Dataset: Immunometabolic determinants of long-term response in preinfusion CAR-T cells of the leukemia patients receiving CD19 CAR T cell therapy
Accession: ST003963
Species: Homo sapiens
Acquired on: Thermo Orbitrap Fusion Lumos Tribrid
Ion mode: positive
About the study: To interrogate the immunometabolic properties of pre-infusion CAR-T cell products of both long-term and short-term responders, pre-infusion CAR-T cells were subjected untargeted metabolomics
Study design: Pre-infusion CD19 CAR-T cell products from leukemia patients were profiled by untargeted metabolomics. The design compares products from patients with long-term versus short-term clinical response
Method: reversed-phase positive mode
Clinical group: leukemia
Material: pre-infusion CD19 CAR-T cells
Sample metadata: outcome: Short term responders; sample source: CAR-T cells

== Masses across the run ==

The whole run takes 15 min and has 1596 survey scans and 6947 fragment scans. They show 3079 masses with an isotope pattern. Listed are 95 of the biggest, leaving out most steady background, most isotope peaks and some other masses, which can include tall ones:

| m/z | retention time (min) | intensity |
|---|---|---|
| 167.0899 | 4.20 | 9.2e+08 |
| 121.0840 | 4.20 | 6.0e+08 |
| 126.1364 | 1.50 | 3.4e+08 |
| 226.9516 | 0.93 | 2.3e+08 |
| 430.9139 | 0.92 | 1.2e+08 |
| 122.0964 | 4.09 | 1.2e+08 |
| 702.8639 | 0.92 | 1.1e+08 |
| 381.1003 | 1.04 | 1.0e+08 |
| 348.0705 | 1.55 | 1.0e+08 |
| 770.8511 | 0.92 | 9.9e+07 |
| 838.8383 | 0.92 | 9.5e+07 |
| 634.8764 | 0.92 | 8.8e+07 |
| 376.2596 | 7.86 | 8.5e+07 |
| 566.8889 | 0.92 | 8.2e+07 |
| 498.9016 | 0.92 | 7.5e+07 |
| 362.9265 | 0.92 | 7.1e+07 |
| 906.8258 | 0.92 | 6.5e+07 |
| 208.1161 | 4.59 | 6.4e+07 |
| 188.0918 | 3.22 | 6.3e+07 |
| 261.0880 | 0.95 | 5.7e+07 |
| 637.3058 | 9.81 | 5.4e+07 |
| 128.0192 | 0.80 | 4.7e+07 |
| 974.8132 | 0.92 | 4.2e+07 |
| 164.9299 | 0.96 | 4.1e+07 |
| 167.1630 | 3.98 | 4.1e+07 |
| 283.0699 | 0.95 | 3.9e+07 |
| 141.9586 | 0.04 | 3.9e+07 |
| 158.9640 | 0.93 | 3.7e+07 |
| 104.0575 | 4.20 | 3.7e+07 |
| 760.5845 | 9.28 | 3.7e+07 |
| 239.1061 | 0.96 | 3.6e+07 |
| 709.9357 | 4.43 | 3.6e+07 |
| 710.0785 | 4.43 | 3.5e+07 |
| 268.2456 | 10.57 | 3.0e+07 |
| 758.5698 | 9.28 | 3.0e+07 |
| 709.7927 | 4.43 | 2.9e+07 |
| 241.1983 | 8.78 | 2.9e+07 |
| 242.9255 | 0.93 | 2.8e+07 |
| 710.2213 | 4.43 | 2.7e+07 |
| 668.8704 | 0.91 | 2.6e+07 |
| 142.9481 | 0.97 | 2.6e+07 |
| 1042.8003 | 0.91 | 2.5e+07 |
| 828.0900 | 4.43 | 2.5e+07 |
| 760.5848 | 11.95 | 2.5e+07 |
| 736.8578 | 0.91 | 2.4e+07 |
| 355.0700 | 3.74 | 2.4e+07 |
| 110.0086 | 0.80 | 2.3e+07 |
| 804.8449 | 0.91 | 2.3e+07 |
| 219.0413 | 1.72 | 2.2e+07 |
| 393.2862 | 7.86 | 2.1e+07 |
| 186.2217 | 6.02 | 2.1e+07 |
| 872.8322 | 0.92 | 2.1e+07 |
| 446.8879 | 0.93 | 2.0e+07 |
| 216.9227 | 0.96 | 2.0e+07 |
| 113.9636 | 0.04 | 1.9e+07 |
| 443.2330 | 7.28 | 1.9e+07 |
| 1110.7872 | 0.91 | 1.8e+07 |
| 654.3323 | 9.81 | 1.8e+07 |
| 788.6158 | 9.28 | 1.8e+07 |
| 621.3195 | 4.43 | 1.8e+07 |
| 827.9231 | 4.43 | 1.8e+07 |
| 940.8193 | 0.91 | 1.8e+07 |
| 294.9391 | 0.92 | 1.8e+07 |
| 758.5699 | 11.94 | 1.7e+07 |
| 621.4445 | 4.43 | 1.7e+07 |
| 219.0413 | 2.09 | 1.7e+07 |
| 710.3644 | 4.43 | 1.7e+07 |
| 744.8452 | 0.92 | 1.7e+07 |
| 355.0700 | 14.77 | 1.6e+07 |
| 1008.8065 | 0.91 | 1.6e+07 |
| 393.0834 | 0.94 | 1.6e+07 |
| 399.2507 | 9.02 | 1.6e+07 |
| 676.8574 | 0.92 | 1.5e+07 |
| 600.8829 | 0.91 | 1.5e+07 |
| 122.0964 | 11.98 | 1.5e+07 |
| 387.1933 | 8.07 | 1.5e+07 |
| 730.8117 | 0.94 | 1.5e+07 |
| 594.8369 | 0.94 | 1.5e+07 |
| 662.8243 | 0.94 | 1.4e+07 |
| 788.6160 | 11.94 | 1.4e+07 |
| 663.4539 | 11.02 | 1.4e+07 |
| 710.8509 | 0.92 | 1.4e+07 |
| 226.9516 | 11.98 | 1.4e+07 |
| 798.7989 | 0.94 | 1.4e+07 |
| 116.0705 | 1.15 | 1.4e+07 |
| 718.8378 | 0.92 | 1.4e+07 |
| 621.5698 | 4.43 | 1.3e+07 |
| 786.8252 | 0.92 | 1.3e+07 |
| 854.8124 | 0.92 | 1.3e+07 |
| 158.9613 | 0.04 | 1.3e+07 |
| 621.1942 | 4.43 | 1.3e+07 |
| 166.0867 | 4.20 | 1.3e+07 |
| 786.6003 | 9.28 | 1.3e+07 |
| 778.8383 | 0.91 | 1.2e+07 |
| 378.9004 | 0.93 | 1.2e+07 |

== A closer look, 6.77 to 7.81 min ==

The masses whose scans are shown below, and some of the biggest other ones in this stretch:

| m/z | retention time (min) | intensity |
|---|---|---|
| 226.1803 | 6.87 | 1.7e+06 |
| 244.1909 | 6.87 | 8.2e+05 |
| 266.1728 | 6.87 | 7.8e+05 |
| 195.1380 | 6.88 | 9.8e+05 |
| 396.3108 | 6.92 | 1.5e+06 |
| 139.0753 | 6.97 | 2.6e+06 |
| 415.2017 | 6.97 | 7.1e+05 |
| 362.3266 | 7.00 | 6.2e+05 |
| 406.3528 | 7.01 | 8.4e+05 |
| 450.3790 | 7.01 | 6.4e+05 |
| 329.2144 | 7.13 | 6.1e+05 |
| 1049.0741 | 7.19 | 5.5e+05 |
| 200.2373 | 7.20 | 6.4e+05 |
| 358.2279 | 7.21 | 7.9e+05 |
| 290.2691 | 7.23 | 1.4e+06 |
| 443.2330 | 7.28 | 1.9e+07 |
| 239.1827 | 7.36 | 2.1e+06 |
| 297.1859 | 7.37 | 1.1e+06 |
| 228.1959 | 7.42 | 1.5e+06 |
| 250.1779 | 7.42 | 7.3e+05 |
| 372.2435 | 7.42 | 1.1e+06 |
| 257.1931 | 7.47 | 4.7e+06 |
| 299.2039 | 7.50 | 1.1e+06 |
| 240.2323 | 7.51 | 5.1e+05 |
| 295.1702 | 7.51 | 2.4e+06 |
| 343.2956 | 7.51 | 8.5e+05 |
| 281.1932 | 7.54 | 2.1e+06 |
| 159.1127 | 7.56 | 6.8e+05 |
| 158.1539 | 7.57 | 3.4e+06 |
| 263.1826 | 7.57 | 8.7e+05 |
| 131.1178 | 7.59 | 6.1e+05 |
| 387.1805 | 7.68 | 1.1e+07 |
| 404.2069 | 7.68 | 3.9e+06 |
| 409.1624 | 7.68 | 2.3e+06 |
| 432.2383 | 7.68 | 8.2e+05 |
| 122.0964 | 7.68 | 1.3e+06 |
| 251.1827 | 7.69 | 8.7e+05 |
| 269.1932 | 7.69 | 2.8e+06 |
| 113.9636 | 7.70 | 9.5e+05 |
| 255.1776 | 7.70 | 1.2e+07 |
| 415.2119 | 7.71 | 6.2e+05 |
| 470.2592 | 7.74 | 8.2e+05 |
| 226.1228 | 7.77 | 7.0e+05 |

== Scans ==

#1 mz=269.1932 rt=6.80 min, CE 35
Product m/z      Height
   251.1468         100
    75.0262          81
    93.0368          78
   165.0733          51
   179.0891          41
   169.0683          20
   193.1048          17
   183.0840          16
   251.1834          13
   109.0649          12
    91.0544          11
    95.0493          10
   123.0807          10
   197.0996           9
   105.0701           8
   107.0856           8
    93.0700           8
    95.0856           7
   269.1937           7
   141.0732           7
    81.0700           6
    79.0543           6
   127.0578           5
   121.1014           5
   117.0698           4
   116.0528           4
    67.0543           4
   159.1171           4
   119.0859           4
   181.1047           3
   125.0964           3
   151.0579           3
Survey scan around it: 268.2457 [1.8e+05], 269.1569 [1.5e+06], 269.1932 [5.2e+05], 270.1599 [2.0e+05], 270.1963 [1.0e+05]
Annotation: Low-mass fragments fit 123.0807 C8H11O+, 109.0649 C7H9O+, 107.0856 C8H11+, 95.0856 C7H11+, 95.0493 C6H7O+, 93.0700 C7H9+, 81.0700 C6H9+, 79.0543 C6H7+. The spectrum may be mixed.

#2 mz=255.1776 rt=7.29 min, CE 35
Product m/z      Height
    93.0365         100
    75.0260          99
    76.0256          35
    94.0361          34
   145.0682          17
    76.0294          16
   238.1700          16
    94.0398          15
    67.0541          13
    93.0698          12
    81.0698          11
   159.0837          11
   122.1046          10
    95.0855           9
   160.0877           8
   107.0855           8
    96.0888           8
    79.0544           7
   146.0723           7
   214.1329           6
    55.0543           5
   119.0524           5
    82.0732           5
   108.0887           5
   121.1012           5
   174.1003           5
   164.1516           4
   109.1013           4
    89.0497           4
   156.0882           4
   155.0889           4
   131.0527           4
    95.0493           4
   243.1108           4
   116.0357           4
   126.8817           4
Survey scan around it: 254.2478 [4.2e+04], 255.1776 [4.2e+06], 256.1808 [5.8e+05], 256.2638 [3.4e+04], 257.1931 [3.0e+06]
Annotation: Low-mass fragments fit 107.0855 C8H11+, 95.0855 C7H11+, 93.0698 C7H9+, 81.0698 C6H9+, 79.0544 C6H7+, 67.0541 C5H7+, 55.0543 C4H7+.

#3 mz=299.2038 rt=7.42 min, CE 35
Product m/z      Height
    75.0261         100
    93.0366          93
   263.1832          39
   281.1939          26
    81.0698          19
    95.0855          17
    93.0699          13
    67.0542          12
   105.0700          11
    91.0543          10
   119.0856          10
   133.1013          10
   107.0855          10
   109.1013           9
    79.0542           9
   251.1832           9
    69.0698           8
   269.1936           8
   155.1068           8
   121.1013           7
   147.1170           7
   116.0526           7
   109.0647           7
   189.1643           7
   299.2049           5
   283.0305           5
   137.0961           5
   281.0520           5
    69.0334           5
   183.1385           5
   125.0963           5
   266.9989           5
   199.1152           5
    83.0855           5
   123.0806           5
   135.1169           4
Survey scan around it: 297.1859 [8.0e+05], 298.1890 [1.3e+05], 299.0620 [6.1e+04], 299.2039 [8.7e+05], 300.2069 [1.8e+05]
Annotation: Best ion formula, uncertain: C17H31O2S+. Estimated probability 0.51.
Peaks: 299.2049 precursor; 281.1939 C17H29OS+ loss of H2O; 269.1936 C16H29OS+ loss of CH2O; 263.1832 C17H27S+ loss of 2 H2O; 251.1832 C16H27S+ loss of CH4O2; 199.1152 C11H19OS+; 189.1643 C14H21+; 183.1385 C11H19O2+; 155.1068 C9H15O2+; 147.1170 C11H15+; 137.0961 C9H13O+; 135.1169 C10H15+; 133.1013 C10H13+; 125.0963 C8H13O+; 123.0806 C8H11O+; 121.1013 C9H13+; 119.0856 C9H11+; 109.1013 C8H13+; 109.0647 C7H9O+; 107.0855 C8H11+; 105.0700 C8H9+; 95.0855 C7H11+; 93.0699 C7H9+; 93.0366 C3H9OS+; 91.0543 C7H7+; 83.0855 C6H11+; 81.0698 C6H9+; 79.0542 C6H7+; 75.0261 C3H7S+; 69.0698 C5H9+; 69.0334 C4H5O+; 67.0542 C5H7+

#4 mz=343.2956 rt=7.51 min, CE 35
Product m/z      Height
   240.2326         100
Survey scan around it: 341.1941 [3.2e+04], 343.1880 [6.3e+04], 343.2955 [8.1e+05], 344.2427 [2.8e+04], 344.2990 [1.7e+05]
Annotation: [M]+ of Lauramidopropyl betaine (C19H39N2O3); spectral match. CCCCCCCCCCCC(=O)NCCC[N+](C)(C)CC(=O)O Branching and double-bond position are not determined by this spectrum.
Peaks: 240.2326 C15H30NO+

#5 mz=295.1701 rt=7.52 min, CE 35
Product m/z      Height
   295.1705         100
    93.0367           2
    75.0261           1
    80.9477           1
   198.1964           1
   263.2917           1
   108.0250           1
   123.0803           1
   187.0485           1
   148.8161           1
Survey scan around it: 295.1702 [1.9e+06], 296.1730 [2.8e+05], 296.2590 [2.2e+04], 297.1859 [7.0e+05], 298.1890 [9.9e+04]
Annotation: Likely siloxane background ion. This scan alone may not settle the call. Estimated probability 0.93.

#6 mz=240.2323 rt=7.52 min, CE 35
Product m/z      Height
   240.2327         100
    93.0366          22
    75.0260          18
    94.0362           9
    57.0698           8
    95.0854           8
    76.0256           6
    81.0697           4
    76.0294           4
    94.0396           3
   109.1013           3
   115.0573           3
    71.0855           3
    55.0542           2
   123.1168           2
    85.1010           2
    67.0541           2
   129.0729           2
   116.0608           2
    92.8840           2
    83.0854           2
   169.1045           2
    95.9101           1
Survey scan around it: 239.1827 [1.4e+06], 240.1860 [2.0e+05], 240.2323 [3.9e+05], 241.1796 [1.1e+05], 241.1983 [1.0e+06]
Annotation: Comes out with scan 4, which has this ion among its fragments, so it may be a piece formed before the scan. Going by this scan only: Composition C15H30NO+; not identified further. This scan alone may not settle the call.

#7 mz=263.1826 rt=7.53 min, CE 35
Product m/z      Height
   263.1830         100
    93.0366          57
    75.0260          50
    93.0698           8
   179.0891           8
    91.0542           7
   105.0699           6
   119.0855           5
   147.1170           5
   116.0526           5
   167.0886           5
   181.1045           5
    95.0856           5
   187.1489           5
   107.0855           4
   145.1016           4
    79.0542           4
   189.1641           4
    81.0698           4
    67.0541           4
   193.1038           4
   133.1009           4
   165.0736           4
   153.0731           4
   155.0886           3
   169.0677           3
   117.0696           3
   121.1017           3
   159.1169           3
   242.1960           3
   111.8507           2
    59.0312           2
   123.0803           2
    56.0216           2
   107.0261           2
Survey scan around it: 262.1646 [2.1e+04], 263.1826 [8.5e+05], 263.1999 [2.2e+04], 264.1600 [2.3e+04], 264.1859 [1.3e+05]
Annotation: Comes out with scan 3, and together they fit one molecule, C17H30O2S, as [M+H]+ there and [M+H-2H2O]+ here. From this scan alone: Low-mass fragments fit 147.1170 C11H15+, 145.1016 C11H13+, 133.1009 C10H13+, 119.0855 C9H11+, 117.0696 C9H9+, 107.0855 C8H11+, 105.0699 C8H9+, 95.0856 C7H11+, 93.0698 C7H9+, 91.0542 C7H7+, 81.0698 C6H9+, 79.0542 C6H7+, 67.0541 C5H7+.

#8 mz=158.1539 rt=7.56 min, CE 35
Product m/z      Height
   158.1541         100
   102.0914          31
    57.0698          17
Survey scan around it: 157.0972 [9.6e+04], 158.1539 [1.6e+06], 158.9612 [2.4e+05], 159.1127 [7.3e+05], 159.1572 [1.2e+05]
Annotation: Ion C9H20NO+, likely [M+H]+ of C9H19NO; structure open. Estimated probability 0.98.
Peaks: 158.1541 precursor; 102.0914 C5H12NO+ loss of C4H8; 57.0698 C4H9+

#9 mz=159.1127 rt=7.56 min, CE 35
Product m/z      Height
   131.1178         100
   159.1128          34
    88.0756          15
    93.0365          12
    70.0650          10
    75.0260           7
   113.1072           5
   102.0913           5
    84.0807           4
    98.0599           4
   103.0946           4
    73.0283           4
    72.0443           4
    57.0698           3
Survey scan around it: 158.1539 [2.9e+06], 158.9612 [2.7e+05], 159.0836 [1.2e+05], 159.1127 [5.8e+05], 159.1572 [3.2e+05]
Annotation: Likely 4-(2-hydroxyethyl)piperazine-1-carbaldehyde, O=CN1CCN(CCO)CC1 (C7H14N2O2, [M+H]+). Estimated probability 0.72. The spectrum may be mixed.
Structure candidates for C7H14N2O2 [M+H]+, most likely first: 4-(2-hydroxyethyl)piperazine-1-carbaldehyde, O=CN1CCN(CCO)CC1: 0.72; 1-(2-hydroxyethyl)-3-methylpiperazin-2-one, CC1NCCN(CCO)C1=O: 0.03; none of these: 0.25
Peaks: 159.1128 precursor; 131.1178 C6H15N2O+ loss of CO; 113.1072 C6H13N2+ loss of CH2O2; 102.0913 C5H12NO+ loss of C2H3NO; 98.0599 C5H8NO+ loss of C2H7NO; 88.0756 C4H10NO+ loss of C3H5NO; 84.0807 C5H10N+ loss of C2H5NO2; 70.0650 C4H8N+ loss of C3H7NO2

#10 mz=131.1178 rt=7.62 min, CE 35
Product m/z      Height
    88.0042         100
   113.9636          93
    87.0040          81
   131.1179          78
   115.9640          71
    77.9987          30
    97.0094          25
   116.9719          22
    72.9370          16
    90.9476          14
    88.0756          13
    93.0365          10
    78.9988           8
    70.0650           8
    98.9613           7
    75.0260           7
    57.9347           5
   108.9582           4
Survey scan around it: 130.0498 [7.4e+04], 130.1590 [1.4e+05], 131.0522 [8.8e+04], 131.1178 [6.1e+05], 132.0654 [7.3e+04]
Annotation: Best ion formula, uncertain: C6H15N2O+. May be an in-source fragment. Some main peaks are unassigned, so the spectrum may be mixed.

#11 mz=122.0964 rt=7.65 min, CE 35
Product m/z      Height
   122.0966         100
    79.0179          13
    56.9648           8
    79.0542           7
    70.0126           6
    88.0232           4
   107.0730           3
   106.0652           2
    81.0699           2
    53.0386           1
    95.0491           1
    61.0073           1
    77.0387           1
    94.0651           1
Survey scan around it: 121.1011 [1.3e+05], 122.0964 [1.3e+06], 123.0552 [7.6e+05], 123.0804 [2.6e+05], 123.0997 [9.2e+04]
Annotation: Ion C8H12N+, likely [M+H]+ of C8H11N; structure open.

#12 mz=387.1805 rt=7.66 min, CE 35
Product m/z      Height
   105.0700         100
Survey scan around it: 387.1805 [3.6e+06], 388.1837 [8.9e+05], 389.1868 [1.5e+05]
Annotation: Tentatively Cc1ccc(C2OC3COC(c4ccc(C)cc4)OC3C(C(O)CO)O2)cc1 (C22H26O6, [M+H]+). Estimated probability 0.66.
Structure candidates for C22H26O6 [M+H]+, most likely first: Cc1ccc(C2OC3COC(c4ccc(C)cc4)OC3C(C(O)CO)O2)cc1: 0.66; Cc1ccccc1C1OC2COC(c3ccccc3C)OC2C(C(O)CO)O1: 0.03; none of these: 0.31
Peaks: 105.0700 C8H9+

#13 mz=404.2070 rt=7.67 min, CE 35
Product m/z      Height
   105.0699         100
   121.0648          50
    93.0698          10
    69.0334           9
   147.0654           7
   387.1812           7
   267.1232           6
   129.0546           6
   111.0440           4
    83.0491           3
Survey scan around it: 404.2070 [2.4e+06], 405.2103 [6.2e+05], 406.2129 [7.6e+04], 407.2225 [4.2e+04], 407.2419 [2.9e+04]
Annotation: Appears at about the same time as scan 12, and together they fit one molecule, C22H26O6, as [M+H]+ there and [M+NH4]+ here. That would make the ion C22H30NO6+.
Structure candidates for C22H26O6 [M+NH4]+, most likely first: Cc1ccc(C2OC3COC(c4ccc(C)cc4)OC3C(C(O)CO)O2)cc1: 0.35; Cc1ccc(C2OCC(C(O)C(O)C3COC(c4ccc(C)cc4)O3)O2)cc1: 0.09; Cc1ccccc1C1OC2COC(c3ccccc3C)OC2C(C(O)CO)O1: 0.04; Cc1ccc(C2OCC(C3OC(c4ccc(C)cc4)OC3C(O)CO)O2)cc1: 0.03; none of these: 0.49
Peaks: 387.1812 C22H27O6+ loss of NH3; 267.1232 C14H19O5+; 147.0654 C6H11O4+; 129.0546 C6H9O3+; 121.0648 C8H9O+; 111.0440 C6H7O2+; 105.0699 C8H9+; 93.0698 C7H9+; 69.0334 C4H5O+

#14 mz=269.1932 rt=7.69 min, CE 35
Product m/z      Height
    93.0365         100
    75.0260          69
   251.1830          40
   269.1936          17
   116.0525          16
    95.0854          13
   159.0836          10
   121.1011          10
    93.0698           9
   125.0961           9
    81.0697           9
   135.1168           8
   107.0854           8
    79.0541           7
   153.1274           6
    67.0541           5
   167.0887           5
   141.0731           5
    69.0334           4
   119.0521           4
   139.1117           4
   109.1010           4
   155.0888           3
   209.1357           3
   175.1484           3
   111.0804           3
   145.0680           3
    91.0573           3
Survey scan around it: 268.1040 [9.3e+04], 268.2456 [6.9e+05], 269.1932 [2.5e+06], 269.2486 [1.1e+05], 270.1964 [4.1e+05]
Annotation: Precursor ion composition C16H29OS+; no structure assigned.
Peaks: 269.1936 precursor; 251.1830 C16H27S+ loss of H2O; 167.0887 C10H15S+; 159.0836 C8H15OS+; 153.1274 C10H17O+; 141.0731 C8H13S+; 135.1168 C10H15+; 125.0961 C8H13O+; 121.1011 C9H13+; 107.0854 C8H11+; 95.0854 C7H11+; 93.0698 C7H9+; 93.0365 C3H9OS+; 81.0697 C6H9+; 79.0541 C6H7+; 75.0260 C3H7S+; 69.0334 C4H5O+; 67.0541 C5H7+

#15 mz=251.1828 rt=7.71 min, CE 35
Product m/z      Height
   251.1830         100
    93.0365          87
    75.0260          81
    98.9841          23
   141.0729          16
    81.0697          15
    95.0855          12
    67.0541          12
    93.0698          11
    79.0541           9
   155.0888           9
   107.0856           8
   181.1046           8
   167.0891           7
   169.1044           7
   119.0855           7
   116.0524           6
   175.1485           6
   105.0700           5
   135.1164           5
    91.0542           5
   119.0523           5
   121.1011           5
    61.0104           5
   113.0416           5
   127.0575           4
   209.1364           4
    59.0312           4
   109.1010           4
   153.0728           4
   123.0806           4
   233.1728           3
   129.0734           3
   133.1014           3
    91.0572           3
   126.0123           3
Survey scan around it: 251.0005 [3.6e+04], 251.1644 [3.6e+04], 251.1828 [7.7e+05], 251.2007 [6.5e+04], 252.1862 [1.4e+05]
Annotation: Comes out with scan 14, whose fragments include this mass, so it may be a piece broken off in the ion source. Without that clue: Low-mass fragments fit 135.1164 C10H15+, 121.1011 C9H13+, 119.0855 C9H11+, 107.0856 C8H11+, 105.0700 C8H9+, 95.0855 C7H11+, 93.0698 C7H9+, 91.0542 C7H7+, 81.0697 C6H9+, 79.0541 C6H7+, 67.0541 C5H7+.

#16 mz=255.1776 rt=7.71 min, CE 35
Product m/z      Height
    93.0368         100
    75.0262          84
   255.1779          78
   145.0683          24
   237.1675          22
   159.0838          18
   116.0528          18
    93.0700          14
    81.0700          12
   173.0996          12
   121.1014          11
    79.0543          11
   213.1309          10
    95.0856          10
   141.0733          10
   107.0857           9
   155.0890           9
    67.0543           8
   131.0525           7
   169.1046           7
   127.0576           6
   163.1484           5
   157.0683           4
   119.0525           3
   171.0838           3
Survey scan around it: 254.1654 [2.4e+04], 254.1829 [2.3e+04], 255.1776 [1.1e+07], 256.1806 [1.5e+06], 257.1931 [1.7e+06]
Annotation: The ion is best explained as C15H27OS+.
Peaks: 255.1779 precursor; 237.1675 C15H25S+ loss of H2O; 213.1309 C12H21OS+ loss of C3H6; 173.0996 C9H17OS+ loss of C6H10; 169.1046 C10H17S+ loss of C5H10O; 163.1484 C12H19+ loss of C3H8OS; 159.0838 C8H15OS+ loss of C7H12; 157.0683 C8H13OS+ loss of C7H14; 155.0890 C9H15S+; 145.0683 C7H13OS+; 141.0733 C8H13S+; 131.0525 C6H11OS+; 127.0576 C7H11S+; 121.1014 C9H13+; 107.0857 C8H11+; 95.0856 C7H11+; 93.0700 C7H9+; 93.0368 C3H9OS+; 81.0700 C6H9+; 79.0543 C6H7+; 75.0262 C3H7S+; 67.0543 C5H7+

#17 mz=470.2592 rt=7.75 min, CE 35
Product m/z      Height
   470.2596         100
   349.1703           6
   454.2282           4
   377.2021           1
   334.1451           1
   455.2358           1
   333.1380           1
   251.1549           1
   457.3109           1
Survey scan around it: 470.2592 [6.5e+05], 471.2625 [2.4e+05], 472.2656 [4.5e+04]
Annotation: Tentatively victoria blue B, CN(C)c1ccc(C(=C2C=CC(=[N+](C)C)C=C2)c2ccc(Nc3ccccc3)c3ccccc23)cc1 or a related isomer (C33H32N3, [M]+). Estimated probability 0.51.
Structure candidates for C33H32N3 [M]+, most likely first: victoria blue B, CN(C)c1ccc(C(=C2C=CC(=[N+](C)C)C=C2)c2ccc(Nc3ccccc3)c3ccccc23)cc1: 0.34; none of these: 0.66
Peaks: 470.2596 precursor; 455.2358 C32H29N3+•; 454.2282 C32H28N3+ loss of CH4; 377.2021 C27H25N2+ loss of C6H7N; 349.1703 C25H21N2+; 333.1380 C24H17N2+; 251.1549 C17H19N2+

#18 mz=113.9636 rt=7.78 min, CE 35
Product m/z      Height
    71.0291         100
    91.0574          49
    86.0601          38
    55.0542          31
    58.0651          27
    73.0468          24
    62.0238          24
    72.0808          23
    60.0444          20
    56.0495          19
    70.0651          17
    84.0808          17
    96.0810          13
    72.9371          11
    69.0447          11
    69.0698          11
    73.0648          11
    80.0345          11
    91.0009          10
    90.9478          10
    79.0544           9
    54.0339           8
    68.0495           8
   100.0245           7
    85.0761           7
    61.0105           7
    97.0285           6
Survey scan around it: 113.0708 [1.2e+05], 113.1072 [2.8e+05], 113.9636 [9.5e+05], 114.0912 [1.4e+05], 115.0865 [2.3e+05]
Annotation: No annotation.

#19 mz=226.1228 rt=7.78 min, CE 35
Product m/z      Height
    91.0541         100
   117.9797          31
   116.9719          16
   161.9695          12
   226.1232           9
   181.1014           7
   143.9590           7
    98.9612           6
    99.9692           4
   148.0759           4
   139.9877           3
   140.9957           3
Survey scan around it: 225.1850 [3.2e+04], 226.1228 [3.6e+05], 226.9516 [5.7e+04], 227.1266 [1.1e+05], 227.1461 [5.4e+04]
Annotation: Composition C15H16NO+; not identified further. Estimated probability 0.93. Likely class: Benzene and substituted derivatives.
Peaks: 226.1232 precursor; 181.1014 C14H13+ loss of CH3NO; 91.0541 C7H7+

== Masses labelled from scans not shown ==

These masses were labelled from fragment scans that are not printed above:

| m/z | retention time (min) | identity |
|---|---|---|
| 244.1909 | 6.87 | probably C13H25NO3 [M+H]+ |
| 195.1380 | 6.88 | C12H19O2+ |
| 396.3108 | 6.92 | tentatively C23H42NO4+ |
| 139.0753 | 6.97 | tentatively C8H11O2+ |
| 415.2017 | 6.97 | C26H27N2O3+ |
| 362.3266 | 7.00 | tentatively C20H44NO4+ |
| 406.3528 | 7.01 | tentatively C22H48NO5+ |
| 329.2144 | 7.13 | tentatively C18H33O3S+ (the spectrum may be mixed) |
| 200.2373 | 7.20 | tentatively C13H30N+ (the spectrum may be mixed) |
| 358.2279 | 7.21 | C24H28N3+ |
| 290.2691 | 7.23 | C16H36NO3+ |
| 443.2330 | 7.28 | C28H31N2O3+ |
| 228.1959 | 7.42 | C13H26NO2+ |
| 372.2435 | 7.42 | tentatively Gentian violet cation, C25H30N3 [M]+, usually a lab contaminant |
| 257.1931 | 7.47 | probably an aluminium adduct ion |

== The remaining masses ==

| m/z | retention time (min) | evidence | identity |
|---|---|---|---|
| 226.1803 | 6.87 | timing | probably [M+H-H2O]+ of the molecule that gives 244.1909 (C13H25NO3) |
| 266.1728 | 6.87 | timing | probably [M+Na]+ of the molecule that gives 244.1909 (C13H25NO3) |
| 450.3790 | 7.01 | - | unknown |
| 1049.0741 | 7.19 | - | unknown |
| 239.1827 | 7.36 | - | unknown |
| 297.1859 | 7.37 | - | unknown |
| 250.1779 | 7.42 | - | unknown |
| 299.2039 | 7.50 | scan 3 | tentatively C17H31O2S+, which with 281.1932 and 263.1826 fits [M+H]+ of C17H30O2S |
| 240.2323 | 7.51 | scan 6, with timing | C15H30NO+, probably an in-source fragment of the molecule that gives 343.2956 (putatively Lauramidopropyl betaine or an isomer), usually a lab contaminant |
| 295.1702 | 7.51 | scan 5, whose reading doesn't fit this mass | unknown |
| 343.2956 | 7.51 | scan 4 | putatively Lauramidopropyl betaine or an isomer, C19H39N2O3 [M]+, usually a lab contaminant |
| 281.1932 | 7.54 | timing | probably [M+H-H2O]+ of the molecule that gives 299.2039 (tentatively C17H30O2S) |
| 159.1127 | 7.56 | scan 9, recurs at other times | likely 4-(2-hydroxyethyl)piperazine-1-carbaldehyde, C7H14N2O2 [M+H]+ (the spectrum may be mixed), usually a lab contaminant (perhaps background, or a peak's tail) |
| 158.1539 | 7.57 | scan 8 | probably C9H19NO [M+H]+ |
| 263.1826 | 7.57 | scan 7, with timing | probably [M+H-2H2O]+ of the molecule that gives 299.2039 (tentatively C17H30O2S) |
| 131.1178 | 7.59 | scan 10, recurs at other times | tentatively C6H15N2O+ (the spectrum may be mixed) (perhaps background, or a peak's tail) |
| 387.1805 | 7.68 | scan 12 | tentatively Cc1ccc(C2OC3COC(c4ccc(C)cc4)OC3C(C(O)CO)O2)cc1, C22H26O6 [M+H]+ |
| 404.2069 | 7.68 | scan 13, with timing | probably [M+NH4]+ of the molecule that gives 387.1805 (C22H26O6) |
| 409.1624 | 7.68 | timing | probably [M+Na]+ of the molecule that gives 387.1805 (C22H26O6) |
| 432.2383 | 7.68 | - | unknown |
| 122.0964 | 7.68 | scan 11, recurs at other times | probably C8H11N [M+H]+ (perhaps background, or a peak's tail) |
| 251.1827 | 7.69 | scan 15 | unknown |
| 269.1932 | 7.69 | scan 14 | C16H29OS+ |
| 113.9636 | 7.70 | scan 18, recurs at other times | unknown (perhaps background, or a peak's tail) |
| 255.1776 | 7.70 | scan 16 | C15H27OS+ |
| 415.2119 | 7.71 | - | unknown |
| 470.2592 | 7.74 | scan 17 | tentatively victoria blue B or an isomer, C33H32N3 [M]+ |
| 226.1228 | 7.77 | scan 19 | C15H16NO+ |

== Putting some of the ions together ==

- At 6.87 min, 3 masses probably come from one molecule, C13H25NO3: 244.1909 [M+H]+, 266.1728 [M+Na]+ and 226.1803 [M+H-H2O]+.
- At 7.50 min, 3 masses probably come from one molecule, C17H30O2S: 299.2039 [M+H]+, 281.1932 [M+H-H2O]+ and 263.1826 [M+H-2H2O]+.
- At 7.51 min, 2 masses probably come from one molecule, putatively Lauramidopropyl betaine or an isomer (C19H39N2O3), usually a lab contaminant: 343.2956 [M]+ and 240.2323 fragment.
- At 7.68 min, 3 masses probably come from one molecule, tentatively Cc1ccc(C2OC3COC(c4ccc(C)cc4)OC3C(C(O)CO)O2)cc1 (C22H26O6): 387.1805 [M+H]+, 409.1624 [M+Na]+ and 404.2069 [M+NH4]+.